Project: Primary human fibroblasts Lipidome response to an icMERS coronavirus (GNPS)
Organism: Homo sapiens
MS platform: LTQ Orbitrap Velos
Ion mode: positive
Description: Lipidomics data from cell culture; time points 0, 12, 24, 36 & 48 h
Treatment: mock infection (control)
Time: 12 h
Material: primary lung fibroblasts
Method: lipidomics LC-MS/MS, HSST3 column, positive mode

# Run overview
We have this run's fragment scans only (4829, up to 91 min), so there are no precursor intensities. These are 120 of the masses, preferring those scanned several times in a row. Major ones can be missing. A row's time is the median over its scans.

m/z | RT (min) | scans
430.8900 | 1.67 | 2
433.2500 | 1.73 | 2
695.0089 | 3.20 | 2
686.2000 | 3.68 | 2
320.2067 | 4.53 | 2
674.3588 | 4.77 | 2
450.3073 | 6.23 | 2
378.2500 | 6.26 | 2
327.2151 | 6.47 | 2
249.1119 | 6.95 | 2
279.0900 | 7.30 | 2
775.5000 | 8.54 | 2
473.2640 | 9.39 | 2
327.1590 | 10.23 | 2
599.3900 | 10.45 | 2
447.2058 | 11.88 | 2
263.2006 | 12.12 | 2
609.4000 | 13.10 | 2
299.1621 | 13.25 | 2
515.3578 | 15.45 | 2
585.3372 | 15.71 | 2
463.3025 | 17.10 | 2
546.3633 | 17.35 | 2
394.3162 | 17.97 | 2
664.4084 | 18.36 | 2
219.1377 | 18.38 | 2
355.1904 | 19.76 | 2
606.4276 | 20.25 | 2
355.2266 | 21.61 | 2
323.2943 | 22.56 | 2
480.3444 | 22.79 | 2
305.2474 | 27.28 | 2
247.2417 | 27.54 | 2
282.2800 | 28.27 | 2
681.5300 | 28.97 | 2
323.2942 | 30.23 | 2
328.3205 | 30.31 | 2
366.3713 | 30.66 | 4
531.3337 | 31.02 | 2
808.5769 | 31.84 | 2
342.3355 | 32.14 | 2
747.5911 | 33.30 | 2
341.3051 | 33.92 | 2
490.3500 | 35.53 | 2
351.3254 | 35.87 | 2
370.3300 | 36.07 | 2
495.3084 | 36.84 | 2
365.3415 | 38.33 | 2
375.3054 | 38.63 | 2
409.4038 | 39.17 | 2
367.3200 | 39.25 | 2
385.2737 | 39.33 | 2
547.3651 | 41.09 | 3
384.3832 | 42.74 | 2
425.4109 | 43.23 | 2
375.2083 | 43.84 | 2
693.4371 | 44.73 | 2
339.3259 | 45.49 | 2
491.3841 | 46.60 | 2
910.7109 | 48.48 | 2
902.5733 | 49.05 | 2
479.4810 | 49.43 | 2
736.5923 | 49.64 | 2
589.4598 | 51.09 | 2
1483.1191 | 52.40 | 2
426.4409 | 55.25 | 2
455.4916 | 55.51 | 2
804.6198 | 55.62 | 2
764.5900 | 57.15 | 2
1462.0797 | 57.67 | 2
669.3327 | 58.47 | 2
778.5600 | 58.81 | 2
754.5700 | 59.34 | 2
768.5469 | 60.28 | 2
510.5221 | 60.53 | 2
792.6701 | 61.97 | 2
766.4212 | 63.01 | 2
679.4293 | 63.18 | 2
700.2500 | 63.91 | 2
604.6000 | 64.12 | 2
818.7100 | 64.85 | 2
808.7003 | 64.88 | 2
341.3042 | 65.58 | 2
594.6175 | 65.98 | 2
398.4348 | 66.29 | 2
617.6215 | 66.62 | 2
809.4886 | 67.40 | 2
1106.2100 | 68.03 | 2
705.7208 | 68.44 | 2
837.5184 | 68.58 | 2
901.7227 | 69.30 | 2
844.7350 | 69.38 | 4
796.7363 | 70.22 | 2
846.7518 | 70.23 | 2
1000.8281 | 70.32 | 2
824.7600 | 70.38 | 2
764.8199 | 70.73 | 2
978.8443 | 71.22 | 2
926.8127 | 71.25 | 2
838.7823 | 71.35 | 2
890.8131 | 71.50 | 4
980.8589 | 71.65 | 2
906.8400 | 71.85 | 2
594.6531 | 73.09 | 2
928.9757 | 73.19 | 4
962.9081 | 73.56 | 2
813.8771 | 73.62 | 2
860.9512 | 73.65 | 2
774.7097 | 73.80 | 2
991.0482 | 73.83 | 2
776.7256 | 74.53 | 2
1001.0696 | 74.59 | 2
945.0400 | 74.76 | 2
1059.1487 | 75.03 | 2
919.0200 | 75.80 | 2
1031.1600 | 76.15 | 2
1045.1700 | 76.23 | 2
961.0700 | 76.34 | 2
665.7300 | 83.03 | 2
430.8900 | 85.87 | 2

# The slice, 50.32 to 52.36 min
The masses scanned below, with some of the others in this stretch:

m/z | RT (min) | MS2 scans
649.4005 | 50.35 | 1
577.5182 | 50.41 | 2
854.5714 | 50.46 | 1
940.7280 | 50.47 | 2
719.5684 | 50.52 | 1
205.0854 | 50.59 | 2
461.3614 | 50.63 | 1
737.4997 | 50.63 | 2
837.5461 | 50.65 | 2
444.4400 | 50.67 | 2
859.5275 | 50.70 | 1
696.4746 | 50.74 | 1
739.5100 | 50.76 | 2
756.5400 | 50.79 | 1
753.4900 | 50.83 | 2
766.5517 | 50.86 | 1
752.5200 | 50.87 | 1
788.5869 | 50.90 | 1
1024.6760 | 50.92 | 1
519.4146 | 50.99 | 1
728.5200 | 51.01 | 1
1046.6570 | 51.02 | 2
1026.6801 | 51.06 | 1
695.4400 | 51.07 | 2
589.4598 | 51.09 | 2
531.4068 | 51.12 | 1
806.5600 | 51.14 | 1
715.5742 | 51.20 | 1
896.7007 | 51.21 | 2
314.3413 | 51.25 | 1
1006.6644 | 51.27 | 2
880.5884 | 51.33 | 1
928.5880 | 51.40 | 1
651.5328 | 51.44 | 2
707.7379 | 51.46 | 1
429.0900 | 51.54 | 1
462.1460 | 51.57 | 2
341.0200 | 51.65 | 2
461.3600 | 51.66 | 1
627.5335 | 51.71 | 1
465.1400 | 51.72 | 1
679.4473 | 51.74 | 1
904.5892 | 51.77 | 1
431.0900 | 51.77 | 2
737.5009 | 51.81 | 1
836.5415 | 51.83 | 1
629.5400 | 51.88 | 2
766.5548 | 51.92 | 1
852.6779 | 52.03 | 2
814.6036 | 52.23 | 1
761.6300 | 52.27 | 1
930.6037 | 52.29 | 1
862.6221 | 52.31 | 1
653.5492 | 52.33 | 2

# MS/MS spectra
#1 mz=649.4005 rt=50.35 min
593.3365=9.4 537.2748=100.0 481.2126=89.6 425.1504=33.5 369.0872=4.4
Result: Ranked ion formulas (unconfirmed): C40H58O5P+, score 0.14.

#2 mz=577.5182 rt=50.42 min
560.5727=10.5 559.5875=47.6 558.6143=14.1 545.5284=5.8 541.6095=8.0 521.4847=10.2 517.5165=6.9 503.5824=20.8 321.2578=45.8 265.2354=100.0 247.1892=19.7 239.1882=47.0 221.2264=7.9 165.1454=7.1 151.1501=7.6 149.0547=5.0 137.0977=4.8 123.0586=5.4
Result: The ion is C37H69O4+. This scan alone may not settle the call.

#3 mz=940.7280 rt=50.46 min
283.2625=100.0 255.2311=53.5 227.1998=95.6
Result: [M+NH4]+ of C50H98O14; a weak lead is CCCCCCCCCCCCCCCC(=O)OCCOCCOCCOCCOCCOCCOCCOCCOCCOCCOCCOC(=O)CCCCCCCCCCC or something close to it.
Ranked candidates for C50H98O14 [M+NH4]+: CCCCCCCCCCCCCCCC(=O)OCCOCCOCCOCCOCCOCCOCCOCCOCCOCCOCCOC(=O)CCCCCCCCCCC, p=37% | something else, p=63%
Annotated peaks: 283.2625 C18H35O2+ | 255.2311 C16H31O2+ | 227.1998 C14H27O2+

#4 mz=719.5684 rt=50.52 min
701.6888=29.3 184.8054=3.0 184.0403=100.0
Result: Likely formula C39H79N2O7P ([M+H]+, ion C39H80N2O7P+). This scan alone may not settle the call.
Annotated peaks: 184.0403 C11H6NO2+

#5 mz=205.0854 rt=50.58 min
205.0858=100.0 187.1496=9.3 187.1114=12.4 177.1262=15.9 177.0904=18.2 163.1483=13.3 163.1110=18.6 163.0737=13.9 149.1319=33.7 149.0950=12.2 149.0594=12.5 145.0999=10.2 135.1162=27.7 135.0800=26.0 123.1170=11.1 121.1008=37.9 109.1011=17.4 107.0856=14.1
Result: The ion is C12H13O3+.

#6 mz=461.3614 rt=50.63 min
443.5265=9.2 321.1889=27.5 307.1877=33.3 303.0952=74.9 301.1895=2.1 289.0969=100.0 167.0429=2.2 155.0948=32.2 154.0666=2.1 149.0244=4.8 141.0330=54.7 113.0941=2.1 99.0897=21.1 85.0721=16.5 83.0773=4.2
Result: Tentative composition C29H49O4+. This scan alone may not settle the call. Some main peaks are unassigned, so the spectrum may be mixed.

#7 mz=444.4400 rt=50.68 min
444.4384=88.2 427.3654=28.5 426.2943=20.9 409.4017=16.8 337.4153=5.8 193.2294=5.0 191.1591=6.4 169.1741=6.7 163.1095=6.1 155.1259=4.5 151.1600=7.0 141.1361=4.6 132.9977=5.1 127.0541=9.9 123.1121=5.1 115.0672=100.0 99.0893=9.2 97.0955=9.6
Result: Tentative composition C27H58NO3+. This scan alone may not settle the call.

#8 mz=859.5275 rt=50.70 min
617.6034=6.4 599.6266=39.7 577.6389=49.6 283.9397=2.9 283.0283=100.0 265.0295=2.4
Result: Tentative composition C43H81NaO13P+. This scan alone may not settle the call.

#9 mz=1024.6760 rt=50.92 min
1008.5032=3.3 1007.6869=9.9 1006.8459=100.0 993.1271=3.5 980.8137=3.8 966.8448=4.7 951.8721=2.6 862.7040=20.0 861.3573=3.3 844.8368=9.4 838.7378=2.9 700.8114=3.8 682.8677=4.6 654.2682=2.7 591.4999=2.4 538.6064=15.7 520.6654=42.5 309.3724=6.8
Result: Tentative composition C52H98NO18+. Another ion of the same compound would help confirm this. Some main peaks are unassigned, so the spectrum may be mixed.

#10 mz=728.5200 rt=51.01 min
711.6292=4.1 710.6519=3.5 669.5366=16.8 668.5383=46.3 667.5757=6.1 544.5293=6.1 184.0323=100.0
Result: Tentative composition C40H75NO8P+. This scan alone may not settle the call.

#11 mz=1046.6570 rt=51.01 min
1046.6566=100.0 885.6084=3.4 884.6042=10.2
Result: Likely formula C52H97NO18 ([M+Na]+, ion C52H97NNaO18+).
Ranked candidates for C52H97NO18 [M+Na]+: CCCCCCCCCCCCCC=CC(O)C(COC1OC(CO)C(OC2OC(CO)C(OC3OC(CO)C(O)C(O)C3O)C(O)C2O)C(O)C1O)NC(=O)CCCCCCCCCCCCCCC, p=11% | iGb3Cer d18:1/16:0, CCCCCCCCCCCCCC=CC(O)C(COC1OC(CO)C(OC2OC(CO)C(O)C(OC3OC(CO)C(O)C(O)C3O)C2O)C(O)C1O)NC(=O)CCCCCCCCCCCCCCC, p=7% | something else, p=82%
Annotated peaks: 1046.6566 C52H97NNaO18+ (precursor) | 884.6042 C46H87NNaO13+

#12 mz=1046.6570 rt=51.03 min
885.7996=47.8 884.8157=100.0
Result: Tentative composition C52H97NNaO18+. This scan alone may not settle the call.

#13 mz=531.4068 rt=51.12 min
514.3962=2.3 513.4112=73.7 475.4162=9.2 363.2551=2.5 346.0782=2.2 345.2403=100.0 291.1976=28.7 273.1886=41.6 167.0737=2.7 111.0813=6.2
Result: Tentative composition C30H59O5S+. The call may need more than this one scan. Some main peaks are unassigned, so the spectrum may be mixed.

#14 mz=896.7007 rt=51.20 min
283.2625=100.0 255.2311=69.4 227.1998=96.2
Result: [M+NH4]+ of C48H94O13; a weak lead is CCCCCCCCCCCCCCCC(=O)OCCOCCOCCOCCOCCOCCOCCOCCOCCOCCOC(=O)CCCCCCCCCCC or something close to it.
Annotated peaks: 283.2625 C18H35O2+ | 255.2311 C16H31O2+ | 227.1998 C14H27O2+

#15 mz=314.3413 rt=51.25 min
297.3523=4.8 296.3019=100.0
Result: Tentative composition C20H44NO+. This scan alone may not settle the call.

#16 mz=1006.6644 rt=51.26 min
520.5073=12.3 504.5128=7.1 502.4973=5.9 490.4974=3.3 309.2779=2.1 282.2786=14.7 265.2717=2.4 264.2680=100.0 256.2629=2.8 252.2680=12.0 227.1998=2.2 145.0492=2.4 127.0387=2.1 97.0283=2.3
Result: Likely formula C52H97NO18 ([M+H-H2O]+, ion C52H96NO17+). Likely class: Sphingolipids.
Ranked candidates for C52H97NO18 [M+H-H2O]+: CCCCCCCCCCCCCC=CC(O)C(COC1OC(CO)C(OC2OC(CO)C(OC3OC(CO)C(O)C(O)C3O)C(O)C2O)C(O)C1O)NC(=O)CCCCCCCCCCCCCCC, p=24% | iGb3Cer d18:1/16:0, CCCCCCCCCCCCCC=CC(O)C(COC1OC(CO)C(OC2OC(CO)C(O)C(OC3OC(CO)C(O)C(O)C3O)C2O)C(O)C1O)NC(=O)CCCCCCCCCCCCCCC, p=6% | CCCCCCCCCCCCCC=CC(O)C(COC1OC(COC2OC(COC3OC(CO)C(O)C(O)C3O)C(O)C(O)C2O)C(O)C(O)C1O)NC(=O)CCCCCCCCCCCCCCC, p=4% | something else, p=66%
Annotated peaks: 504.5128 C34H66NO+ | 502.4973 C34H64NO+ | 282.2786 C18H36NO+ | 264.2680 C18H34N+ | 252.2680 C17H34N+

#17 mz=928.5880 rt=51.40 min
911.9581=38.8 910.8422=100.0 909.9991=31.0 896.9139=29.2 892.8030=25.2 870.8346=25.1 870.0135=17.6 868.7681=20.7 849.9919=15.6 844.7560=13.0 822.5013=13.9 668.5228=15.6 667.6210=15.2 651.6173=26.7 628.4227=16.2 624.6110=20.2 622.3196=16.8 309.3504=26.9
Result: Tentative composition C49H87NO13P+.

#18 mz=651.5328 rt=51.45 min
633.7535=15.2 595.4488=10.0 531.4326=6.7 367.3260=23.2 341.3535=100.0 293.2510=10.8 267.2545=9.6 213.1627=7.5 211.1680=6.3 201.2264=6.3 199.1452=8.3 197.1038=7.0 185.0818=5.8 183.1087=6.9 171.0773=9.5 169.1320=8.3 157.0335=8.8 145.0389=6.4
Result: The ion is C43H71O4+. This scan alone may not settle the call. Some main peaks are unassigned, so the spectrum may be mixed.

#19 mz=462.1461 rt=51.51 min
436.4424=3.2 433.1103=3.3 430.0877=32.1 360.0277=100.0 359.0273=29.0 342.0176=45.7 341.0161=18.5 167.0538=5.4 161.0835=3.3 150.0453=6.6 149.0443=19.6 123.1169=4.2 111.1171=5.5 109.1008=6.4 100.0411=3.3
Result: Small ions: 111.1171 C8H15+, 109.1008 C8H13+.

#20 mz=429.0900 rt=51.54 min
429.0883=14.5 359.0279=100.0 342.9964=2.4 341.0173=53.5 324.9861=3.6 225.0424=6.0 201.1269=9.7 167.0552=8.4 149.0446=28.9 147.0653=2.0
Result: Reads as siloxane background ion.

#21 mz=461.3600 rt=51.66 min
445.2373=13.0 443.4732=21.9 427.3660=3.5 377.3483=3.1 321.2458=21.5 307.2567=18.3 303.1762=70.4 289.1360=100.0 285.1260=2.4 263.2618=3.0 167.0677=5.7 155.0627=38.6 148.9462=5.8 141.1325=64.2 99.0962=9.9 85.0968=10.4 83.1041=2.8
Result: The ion is C29H49O4+. This scan alone may not settle the call. Some main peaks are unassigned, so the spectrum may be mixed.

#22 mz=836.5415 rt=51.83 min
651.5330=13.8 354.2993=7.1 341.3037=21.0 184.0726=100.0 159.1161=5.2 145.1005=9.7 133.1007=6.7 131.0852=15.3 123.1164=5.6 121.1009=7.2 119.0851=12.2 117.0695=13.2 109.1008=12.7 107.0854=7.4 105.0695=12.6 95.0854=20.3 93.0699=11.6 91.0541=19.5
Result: Likely formula C46H78NO10P ([M+H]+, ion C46H79NO10P+). Likely class: Glycerophospholipids.
Annotated peaks: 354.2993 C21H40NO3+ | 341.3037 C21H41O3+ | 184.0726 C5H15NO4P+ | 159.1161 C12H15+ | 145.1005 C11H13+ | 133.1007 C10H13+ | 131.0852 C10H11+ | 123.1164 C9H15+ | 121.1009 C9H13+ | 119.0851 C9H11+ | 117.0695 C9H9+ | 109.1008 C8H13+ | 107.0854 C8H11+ | 105.0695 C8H9+ | 95.0854 C7H11+ | 93.0699 C7H9+ | 91.0541 C7H7+

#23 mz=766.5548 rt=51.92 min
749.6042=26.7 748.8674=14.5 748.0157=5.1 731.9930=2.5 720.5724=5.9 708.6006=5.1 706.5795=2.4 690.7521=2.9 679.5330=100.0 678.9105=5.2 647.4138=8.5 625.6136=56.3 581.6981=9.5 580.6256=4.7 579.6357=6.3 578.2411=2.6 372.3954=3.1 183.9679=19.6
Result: Tentative composition C40H81NO10P+.

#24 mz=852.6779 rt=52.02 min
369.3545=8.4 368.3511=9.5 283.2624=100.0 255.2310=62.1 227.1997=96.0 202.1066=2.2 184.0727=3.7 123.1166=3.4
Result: Tentative composition C46H94NO12+.
Ranked candidates for C46H90O12 [M+NH4]+: CCCCCCCCCCCCCCCC(=O)OCCOCCOCCOCCOCCOCCOCCOCCOCCOC(=O)CCCCCCCCCCC, p=45% | something else, p=55%
Annotated peaks: 368.3511 C23H46NO2+ | 283.2624 C18H35O2+ | 255.2310 C16H31O2+ | 227.1997 C14H27O2+

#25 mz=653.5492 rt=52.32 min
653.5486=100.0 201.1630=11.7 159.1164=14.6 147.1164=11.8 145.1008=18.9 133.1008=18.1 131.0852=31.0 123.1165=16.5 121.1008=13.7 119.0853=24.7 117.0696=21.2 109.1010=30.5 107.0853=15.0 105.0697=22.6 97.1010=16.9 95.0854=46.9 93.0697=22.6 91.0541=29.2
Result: The ion is C43H73O4+. Likely class: Glycerolipids.
Annotated peaks: 653.5486 C43H73O4+ (precursor) | 201.1630 C15H21+ | 159.1164 C12H15+ | 147.1164 C11H15+ | 145.1008 C11H13+ | 133.1008 C10H13+ | 131.0852 C10H11+ | 123.1165 C9H15+ | 121.1008 C9H13+ | 119.0853 C9H11+ | 117.0696 C9H9+ | 109.1010 C8H13+ | 107.0853 C8H11+ | 105.0697 C8H9+ | 97.1010 C7H13+ | 95.0854 C7H11+ | 93.0697 C7H9+ | 91.0541 C7H7+

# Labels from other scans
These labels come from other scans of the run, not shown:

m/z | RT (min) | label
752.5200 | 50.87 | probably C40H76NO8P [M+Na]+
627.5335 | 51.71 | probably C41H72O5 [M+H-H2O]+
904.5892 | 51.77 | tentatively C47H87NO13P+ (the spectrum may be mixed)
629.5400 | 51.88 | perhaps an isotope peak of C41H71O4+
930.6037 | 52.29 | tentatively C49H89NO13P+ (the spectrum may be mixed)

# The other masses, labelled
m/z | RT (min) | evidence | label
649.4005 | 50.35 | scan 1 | unassigned
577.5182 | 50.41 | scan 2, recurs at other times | probably C37H69O4+ (perhaps background, or a peak's tail)
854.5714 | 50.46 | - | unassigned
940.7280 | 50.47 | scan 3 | tentatively CCCCCCCCCCCCCCCC(=O)OCCOCCOCCOCCOCCOCCOCCOCCOCCOCCOCCOC(=O)CCCCCCCCCCC or an isomer, C50H98O14 [M+NH4]+, usually a lab contaminant
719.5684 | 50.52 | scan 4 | probably C39H79N2O7P [M+H]+
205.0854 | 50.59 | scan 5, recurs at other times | probably C12H13O3+ (perhaps background, or a peak's tail)
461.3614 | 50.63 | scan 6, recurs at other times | tentatively C29H49O4+ (the spectrum may be mixed) (perhaps background, or a peak's tail)
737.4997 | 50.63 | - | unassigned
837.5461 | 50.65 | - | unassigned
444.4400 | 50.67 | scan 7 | tentatively C27H58NO3+
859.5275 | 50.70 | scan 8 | tentatively C43H81NaO13P+
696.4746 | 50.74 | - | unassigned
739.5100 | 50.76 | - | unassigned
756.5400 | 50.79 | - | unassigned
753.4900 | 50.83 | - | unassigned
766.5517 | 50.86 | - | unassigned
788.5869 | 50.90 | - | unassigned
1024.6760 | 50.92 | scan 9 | tentatively C52H98NO18+ (the spectrum may be mixed)
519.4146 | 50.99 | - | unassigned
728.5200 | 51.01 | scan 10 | tentatively C40H75NO8P+
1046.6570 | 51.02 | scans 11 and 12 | probably C52H97NO18 [M+Na]+
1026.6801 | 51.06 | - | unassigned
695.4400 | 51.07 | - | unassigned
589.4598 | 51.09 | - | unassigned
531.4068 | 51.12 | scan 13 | tentatively C30H59O5S+ (the spectrum may be mixed)
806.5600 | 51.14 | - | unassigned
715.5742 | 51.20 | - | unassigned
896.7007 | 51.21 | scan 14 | tentatively CCCCCCCCCCCCCCCC(=O)OCCOCCOCCOCCOCCOCCOCCOCCOCCOCCOC(=O)CCCCCCCCCCC or an isomer, C48H94O13 [M+NH4]+, usually a lab contaminant
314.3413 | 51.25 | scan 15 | tentatively C20H44NO+
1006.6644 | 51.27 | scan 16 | probably C52H97NO18 [M+H-H2O]+
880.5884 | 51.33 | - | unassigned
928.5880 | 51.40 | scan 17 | tentatively C49H87NO13P+
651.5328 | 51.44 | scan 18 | probably C43H71O4+ (the spectrum may be mixed)
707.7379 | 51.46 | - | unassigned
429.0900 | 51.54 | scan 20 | probably a siloxane background ion
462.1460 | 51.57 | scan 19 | unassigned
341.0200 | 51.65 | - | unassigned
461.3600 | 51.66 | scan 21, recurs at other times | probably C29H49O4+ (the spectrum may be mixed) (perhaps background, or a peak's tail)
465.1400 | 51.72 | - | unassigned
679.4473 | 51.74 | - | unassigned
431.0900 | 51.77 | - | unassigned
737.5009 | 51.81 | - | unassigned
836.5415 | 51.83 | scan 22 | probably C46H78NO10P [M+H]+
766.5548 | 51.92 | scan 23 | tentatively C40H81NO10P+
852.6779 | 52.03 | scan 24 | tentatively C46H94NO12+
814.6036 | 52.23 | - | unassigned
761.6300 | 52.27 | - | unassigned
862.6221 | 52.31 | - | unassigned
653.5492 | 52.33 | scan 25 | C43H73O4+